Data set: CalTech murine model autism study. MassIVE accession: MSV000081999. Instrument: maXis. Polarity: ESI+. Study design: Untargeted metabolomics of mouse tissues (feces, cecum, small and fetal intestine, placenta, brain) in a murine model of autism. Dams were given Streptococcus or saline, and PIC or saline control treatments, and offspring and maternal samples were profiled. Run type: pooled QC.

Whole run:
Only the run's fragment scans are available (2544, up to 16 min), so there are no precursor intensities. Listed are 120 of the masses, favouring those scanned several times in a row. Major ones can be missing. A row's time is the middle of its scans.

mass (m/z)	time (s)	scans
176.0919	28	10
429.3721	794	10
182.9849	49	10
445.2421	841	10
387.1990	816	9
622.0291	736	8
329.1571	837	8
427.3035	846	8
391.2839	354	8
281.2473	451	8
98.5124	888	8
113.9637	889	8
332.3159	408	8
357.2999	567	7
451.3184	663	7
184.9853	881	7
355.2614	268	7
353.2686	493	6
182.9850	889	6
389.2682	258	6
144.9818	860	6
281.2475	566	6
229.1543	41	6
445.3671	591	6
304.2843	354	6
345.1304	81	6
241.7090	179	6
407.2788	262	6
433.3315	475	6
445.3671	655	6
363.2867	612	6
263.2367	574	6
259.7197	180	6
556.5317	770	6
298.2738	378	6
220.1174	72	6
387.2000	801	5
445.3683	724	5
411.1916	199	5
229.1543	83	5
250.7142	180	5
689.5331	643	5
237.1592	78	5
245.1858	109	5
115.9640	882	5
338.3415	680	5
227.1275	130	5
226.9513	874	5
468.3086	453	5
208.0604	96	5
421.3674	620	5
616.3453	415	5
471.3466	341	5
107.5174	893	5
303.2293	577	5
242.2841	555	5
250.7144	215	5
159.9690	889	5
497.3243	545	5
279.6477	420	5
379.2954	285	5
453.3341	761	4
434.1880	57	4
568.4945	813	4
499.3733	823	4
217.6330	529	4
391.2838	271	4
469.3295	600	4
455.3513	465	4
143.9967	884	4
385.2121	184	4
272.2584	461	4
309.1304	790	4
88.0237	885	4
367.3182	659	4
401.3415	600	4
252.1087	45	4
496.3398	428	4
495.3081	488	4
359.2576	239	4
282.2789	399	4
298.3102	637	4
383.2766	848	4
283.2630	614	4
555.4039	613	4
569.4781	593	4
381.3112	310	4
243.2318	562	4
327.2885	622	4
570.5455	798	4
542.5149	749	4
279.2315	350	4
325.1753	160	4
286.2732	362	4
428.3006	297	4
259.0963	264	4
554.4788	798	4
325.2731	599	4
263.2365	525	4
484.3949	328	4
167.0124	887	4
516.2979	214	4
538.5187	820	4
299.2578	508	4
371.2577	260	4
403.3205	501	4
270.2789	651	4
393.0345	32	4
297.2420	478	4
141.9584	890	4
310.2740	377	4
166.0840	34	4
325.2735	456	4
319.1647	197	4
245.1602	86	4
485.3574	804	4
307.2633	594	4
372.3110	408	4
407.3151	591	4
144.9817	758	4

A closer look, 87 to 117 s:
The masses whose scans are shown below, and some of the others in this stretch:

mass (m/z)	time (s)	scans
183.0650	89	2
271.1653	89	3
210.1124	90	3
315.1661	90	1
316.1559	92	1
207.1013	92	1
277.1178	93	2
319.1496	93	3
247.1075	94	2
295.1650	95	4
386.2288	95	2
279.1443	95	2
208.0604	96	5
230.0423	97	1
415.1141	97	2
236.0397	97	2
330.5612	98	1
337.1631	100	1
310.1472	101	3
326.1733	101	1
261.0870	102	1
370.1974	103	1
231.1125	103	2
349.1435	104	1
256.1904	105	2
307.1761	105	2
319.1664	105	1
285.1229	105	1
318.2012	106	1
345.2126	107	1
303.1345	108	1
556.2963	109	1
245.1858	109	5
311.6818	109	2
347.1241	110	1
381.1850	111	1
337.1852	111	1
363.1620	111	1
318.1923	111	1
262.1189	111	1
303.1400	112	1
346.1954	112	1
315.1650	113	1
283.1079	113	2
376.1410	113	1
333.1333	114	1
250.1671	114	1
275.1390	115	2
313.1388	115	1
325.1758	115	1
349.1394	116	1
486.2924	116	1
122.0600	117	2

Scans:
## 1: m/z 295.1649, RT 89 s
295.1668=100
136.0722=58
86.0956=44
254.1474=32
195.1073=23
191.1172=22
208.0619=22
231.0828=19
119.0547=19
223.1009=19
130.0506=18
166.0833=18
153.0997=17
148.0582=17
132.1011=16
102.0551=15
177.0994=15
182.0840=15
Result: Fragments with one fitting formula: 102.0551 C4H8NO2+, 86.0956 C5H12N+.

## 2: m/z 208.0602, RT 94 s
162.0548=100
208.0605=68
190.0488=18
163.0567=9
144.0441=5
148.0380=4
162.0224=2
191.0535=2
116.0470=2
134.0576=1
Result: The ion is C10H10NO4+. Confidence 1.00.
Fragment ions: 144.0441 C9H6NO+ | 162.0548 C9H8NO2+ | 190.0488 C10H8NO3+ | 208.0605 C10H10NO4+ (precursor)

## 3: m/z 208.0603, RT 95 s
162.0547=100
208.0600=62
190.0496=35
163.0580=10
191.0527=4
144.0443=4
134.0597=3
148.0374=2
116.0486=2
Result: The ion is C10H10NO4+. Confidence 1.00.
Fragment ions: 162.0547 C9H8NO2+ | 190.0496 C10H8NO3+ | 208.0600 C10H10NO4+ (precursor)

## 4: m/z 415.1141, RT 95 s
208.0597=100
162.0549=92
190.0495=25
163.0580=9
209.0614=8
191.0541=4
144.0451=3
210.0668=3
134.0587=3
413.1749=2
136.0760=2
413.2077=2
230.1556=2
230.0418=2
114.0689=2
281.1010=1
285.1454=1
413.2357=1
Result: The ion is C20H19N2O8+. Confidence 0.98.
Fragment ions: 162.0549 C9H8NO2+ | 190.0495 C10H8NO3+ | 208.0597 C10H10NO4+

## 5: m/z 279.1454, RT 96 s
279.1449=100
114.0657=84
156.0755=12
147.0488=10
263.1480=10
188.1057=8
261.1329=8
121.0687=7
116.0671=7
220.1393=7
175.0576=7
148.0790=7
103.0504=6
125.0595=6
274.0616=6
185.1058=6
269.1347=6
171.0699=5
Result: Best ion formula, uncertain: C13H19N4O3+. This scan alone may not settle the call. Confidence 0.69.
Fragment ions: 103.0504 C3H7N2O2+ | 114.0657 C4H8N3O+ | 125.0595 C7H9O2+ | 261.1329 C13H17N4O2+ | 279.1449 C13H19N4O3+ (precursor)

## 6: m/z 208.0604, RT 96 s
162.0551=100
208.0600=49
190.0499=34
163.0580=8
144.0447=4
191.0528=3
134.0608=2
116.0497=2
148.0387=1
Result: The ion is C10H10NO4+. Confidence 1.00.
Fragment ions: 162.0551 C9H8NO2+ | 190.0499 C10H8NO3+ | 208.0600 C10H10NO4+ (precursor)

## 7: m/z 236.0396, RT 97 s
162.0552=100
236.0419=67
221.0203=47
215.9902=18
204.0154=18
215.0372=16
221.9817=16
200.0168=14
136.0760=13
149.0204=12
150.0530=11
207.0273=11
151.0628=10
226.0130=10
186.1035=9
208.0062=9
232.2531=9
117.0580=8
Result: Not annotated.

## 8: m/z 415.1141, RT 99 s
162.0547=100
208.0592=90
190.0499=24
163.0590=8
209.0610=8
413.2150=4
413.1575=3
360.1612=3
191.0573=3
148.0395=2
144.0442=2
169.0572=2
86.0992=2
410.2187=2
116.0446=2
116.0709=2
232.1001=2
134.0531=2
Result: The ion is C20H19N2O8+. Confidence 0.98.
Fragment ions: 162.0547 C9H8NO2+ | 190.0499 C10H8NO3+ | 208.0592 C10H10NO4+

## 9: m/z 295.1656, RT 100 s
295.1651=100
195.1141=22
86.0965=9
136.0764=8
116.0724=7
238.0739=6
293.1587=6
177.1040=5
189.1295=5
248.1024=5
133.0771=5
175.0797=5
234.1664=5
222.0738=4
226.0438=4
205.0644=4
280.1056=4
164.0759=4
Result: The ion is C15H23N2O4+. This scan alone may not settle the call.

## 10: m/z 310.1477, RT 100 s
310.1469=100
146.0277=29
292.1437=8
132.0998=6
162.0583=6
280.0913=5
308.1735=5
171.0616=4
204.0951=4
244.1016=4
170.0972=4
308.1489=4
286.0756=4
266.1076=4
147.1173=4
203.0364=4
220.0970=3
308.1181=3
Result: Best ion formula, uncertain: C16H24NO3S+. This scan alone may not settle the call.

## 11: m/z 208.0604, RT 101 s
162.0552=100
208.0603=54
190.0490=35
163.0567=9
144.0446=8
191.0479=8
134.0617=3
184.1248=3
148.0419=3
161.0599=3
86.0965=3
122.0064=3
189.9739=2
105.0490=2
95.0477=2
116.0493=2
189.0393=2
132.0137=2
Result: C10H10NO4+; most likely C10H9NO4 as [M+H]+. No structure assigned. This scan alone may not settle the call. Confidence 0.91.
Fragment ions: 144.0446 C9H6NO+ | 162.0552 C9H8NO2+ | 190.0490 C10H8NO3+ | 208.0603 C10H10NO4+ (precursor)

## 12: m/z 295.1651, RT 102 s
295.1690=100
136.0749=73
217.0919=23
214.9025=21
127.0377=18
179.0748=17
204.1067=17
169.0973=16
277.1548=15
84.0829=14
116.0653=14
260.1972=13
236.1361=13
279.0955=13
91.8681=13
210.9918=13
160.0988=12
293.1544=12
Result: Mass differences fit H2O to 277.1548.

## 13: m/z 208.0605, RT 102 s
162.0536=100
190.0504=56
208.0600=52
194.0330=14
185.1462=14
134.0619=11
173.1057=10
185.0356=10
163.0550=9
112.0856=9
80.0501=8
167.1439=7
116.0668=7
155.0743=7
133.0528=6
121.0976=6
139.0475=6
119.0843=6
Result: C10H10NO4+; most likely C10H9NO4 as [M+H]+. No structure assigned.

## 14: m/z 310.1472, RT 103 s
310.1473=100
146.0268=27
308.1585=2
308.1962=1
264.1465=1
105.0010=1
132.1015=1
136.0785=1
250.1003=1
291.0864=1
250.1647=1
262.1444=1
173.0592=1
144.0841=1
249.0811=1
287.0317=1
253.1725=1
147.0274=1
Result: Best ion formula, uncertain: C16H24NO3S+. Confidence 0.57.
Fragment ions: 105.0010 C3H5O2S+ | 132.1015 C6H14NO2+ | 146.0268 C5H8NO2S+ | 310.1473 C16H24NO3S+ (precursor)

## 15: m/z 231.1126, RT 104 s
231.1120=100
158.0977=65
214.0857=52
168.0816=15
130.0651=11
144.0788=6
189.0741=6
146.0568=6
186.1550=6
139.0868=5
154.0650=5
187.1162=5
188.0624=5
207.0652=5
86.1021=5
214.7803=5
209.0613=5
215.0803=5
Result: C13H15N2O2+; most likely C13H14N2O2 as [M+H]+. No structure assigned.

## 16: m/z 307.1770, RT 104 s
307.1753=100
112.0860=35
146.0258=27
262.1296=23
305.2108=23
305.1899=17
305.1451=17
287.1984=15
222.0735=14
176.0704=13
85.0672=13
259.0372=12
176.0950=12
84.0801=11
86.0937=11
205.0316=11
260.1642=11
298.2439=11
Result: Fragments with one fitting formula: 112.0860 C5H10N3+, 84.0801 C5H10N+.

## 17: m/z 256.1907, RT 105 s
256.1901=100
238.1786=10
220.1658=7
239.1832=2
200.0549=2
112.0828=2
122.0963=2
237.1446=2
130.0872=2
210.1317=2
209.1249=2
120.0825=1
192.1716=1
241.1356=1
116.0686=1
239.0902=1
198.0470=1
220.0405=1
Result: The ion is C14H26NO3+.

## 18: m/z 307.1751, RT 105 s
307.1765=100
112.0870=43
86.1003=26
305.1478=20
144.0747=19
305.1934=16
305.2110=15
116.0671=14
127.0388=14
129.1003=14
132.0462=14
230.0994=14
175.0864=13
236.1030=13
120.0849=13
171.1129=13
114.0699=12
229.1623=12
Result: No confident match or formula.

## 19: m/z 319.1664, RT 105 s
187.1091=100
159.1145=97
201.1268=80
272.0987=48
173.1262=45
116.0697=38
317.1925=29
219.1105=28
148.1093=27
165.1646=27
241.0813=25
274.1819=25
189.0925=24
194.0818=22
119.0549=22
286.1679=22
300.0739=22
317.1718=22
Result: Fragments with one fitting formula: 116.0697 C5H10NO2+.

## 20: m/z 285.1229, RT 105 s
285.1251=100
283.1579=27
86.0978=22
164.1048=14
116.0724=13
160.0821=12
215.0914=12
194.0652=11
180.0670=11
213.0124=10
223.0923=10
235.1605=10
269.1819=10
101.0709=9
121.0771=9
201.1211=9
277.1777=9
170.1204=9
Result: Best ion formula, uncertain: C11H22N2NaO3S+. This ion alone may not settle the call.

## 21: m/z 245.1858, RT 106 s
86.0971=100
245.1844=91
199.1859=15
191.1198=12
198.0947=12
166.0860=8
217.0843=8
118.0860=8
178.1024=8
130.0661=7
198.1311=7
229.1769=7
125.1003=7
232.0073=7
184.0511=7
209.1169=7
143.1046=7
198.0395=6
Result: C12H25N2O3+; most likely C12H24N2O3 as [M+H]+. No structure assigned. Confidence 0.85. Class: Carboxylic acids and derivatives.
Chance of each structure for C12H24N2O3 [M+H]+: Leucylleucine, CC(C)CC(N)C(=O)NC(CC(C)C)C(=O)O (0.23) | H-Leu-Ile-OH, CCC(C)C(NC(=O)C(N)CC(C)C)C(=O)O (0.08) | H-Ile-Leu-OH, CCC(C)C(N)C(=O)NC(CC(C)C)C(=O)O (0.03) | something else (0.66)
Fragment ions: 86.0971 C5H12N+ | 118.0860 C5H12NO2+ | 245.1844 C12H25N2O3+ (precursor)

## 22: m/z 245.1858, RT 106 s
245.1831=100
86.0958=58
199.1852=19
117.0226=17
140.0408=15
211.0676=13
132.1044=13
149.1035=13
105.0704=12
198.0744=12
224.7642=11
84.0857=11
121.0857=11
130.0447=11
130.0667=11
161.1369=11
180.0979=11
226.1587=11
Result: Fragments with one fitting formula: 121.0857 C5H13O3+, 86.0958 C5H12N+.

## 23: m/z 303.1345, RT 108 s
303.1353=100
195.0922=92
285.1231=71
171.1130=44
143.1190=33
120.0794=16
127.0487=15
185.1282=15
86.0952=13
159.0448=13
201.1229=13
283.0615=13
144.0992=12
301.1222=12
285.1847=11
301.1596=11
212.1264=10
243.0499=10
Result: Ranked ion formulas (unconfirmed): C16H19N2O4+, score 0.59. If right, neutral C16H18N2O4, [M+H]+. Under C16H19N2O4+: peaks explained: 285.1231 C16H17N2O3+, 195.0922 C13H11N2+, 171.1130 C8H15N2O2+, 159.0448 C10H7O2+. Mass differences fit H2O to 285.1231.

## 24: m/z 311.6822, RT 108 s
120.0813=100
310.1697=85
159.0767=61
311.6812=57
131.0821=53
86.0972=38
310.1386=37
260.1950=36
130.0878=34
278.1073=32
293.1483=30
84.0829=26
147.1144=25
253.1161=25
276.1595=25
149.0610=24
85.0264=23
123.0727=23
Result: Unassigned.

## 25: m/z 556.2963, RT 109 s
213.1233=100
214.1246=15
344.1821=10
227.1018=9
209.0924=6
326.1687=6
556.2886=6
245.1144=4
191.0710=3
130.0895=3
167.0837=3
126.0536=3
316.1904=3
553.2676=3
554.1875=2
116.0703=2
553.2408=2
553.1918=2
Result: C25H42N5O9+; most likely C25H41N5O9 as [M+H]+. No structure assigned. Confidence 0.93.
Chance of each structure for C25H41N5O9 [M+H]+: CC(=O)NC(C(=O)NC(C(=O)NC(C(=O)N1CCCC1C(=O)N1CCCC1C(=O)O)C(C)C)C(C)O)C(C)O (in silico) (0.21) | something else (0.79)
Fragment ions: 209.0924 C10H13N2O3+ | 213.1233 C10H17N2O3+ | 227.1018 C10H15N2O4+ | 344.1821 C15H26N3O6+

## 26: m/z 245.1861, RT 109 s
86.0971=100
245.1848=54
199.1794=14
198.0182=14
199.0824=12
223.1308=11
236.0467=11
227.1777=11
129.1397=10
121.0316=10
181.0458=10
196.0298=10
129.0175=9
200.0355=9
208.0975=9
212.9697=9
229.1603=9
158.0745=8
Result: The ion is C12H25N2O3+. Confidence 0.99.
Chance of each structure for C12H24N2O3 [M+H]+: Leucylleucine, CC(C)CC(N)C(=O)NC(CC(C)C)C(=O)O (0.26) | H-Leu-Ile-OH, CCC(C)C(NC(=O)C(N)CC(C)C)C(=O)O (0.07) | something else (0.67)
Fragment ions: 86.0971 C5H12N+ | 199.1794 C11H23N2O+ | 245.1848 C12H25N2O3+ (precursor)

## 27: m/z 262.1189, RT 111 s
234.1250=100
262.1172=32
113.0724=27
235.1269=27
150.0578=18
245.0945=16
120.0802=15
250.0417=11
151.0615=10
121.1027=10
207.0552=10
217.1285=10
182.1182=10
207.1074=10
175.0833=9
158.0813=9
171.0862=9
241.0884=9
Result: Best ion formula, uncertain: C13H16N3O3+. This scan alone may not settle the call.

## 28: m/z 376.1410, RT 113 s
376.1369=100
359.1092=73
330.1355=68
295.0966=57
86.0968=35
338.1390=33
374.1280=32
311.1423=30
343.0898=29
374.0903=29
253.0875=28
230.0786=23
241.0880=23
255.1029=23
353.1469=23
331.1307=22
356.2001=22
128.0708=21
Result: Mass differences fit CH2O2 to 330.1355. Fragments with one fitting formula: 128.0708 C6H10NO2+, 86.0968 C5H12N+.

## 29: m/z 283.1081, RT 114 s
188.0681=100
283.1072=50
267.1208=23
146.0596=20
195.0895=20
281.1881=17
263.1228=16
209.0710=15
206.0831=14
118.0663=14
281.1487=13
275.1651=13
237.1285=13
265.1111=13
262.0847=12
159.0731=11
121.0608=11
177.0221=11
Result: Best ion formula, uncertain: C16H15N2O3+. This scan alone may not settle the call. Much of the strong signal is not assigned to this ion.

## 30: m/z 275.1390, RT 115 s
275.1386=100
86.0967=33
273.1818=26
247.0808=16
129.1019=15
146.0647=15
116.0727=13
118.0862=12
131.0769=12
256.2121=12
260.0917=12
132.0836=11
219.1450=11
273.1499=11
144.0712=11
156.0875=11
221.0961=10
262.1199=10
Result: Fragments with one fitting formula: 86.0967 C5H12N+.

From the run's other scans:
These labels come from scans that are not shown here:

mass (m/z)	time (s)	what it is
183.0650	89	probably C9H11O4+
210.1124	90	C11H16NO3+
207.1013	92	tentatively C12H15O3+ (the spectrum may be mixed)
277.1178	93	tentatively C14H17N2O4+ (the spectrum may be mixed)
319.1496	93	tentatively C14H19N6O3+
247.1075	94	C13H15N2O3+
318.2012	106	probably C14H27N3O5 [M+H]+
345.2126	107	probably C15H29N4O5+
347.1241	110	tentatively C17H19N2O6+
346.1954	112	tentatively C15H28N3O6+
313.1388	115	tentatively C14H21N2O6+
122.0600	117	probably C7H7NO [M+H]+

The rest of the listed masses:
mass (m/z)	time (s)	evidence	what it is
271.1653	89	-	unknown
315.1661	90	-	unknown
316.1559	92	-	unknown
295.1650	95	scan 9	probably C15H23N2O4+
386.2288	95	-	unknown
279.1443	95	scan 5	tentatively C13H19N4O3+
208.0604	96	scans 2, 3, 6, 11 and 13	probably C10H9NO4 [M+H]+
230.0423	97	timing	probably [M+Na]+ of the molecule that gives 208.0604 (C10H9NO4)
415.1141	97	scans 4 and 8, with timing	probably [2M+H]+ of the molecule that gives 208.0604 (C10H9NO4)
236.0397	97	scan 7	unknown
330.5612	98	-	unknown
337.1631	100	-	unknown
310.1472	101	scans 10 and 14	tentatively C16H24NO3S+
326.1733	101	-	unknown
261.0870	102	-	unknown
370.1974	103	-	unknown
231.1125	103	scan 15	probably C13H14N2O2 [M+H]+
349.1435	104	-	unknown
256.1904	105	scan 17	probably C14H26NO3+
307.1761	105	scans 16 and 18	unknown
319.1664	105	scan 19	unknown
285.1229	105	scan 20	tentatively C11H22N2NaO3S+
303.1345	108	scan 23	unknown
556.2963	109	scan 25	probably C25H41N5O9 [M+H]+
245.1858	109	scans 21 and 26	probably C12H24N2O3 [M+H]+
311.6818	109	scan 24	unknown
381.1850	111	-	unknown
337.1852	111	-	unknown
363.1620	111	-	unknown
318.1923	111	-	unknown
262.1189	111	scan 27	tentatively C13H16N3O3+
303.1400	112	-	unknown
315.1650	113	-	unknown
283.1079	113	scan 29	tentatively C16H15N2O3+ (the spectrum may be mixed)
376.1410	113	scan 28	unknown
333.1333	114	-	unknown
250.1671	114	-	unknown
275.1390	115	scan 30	unknown
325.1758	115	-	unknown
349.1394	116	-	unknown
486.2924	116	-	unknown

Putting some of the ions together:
- At 96 s, 3 masses probably come from one molecule, C10H9NO4: 208.0604 [M+H]+, 230.0423 [M+Na]+ and 415.1141 [2M+H]+.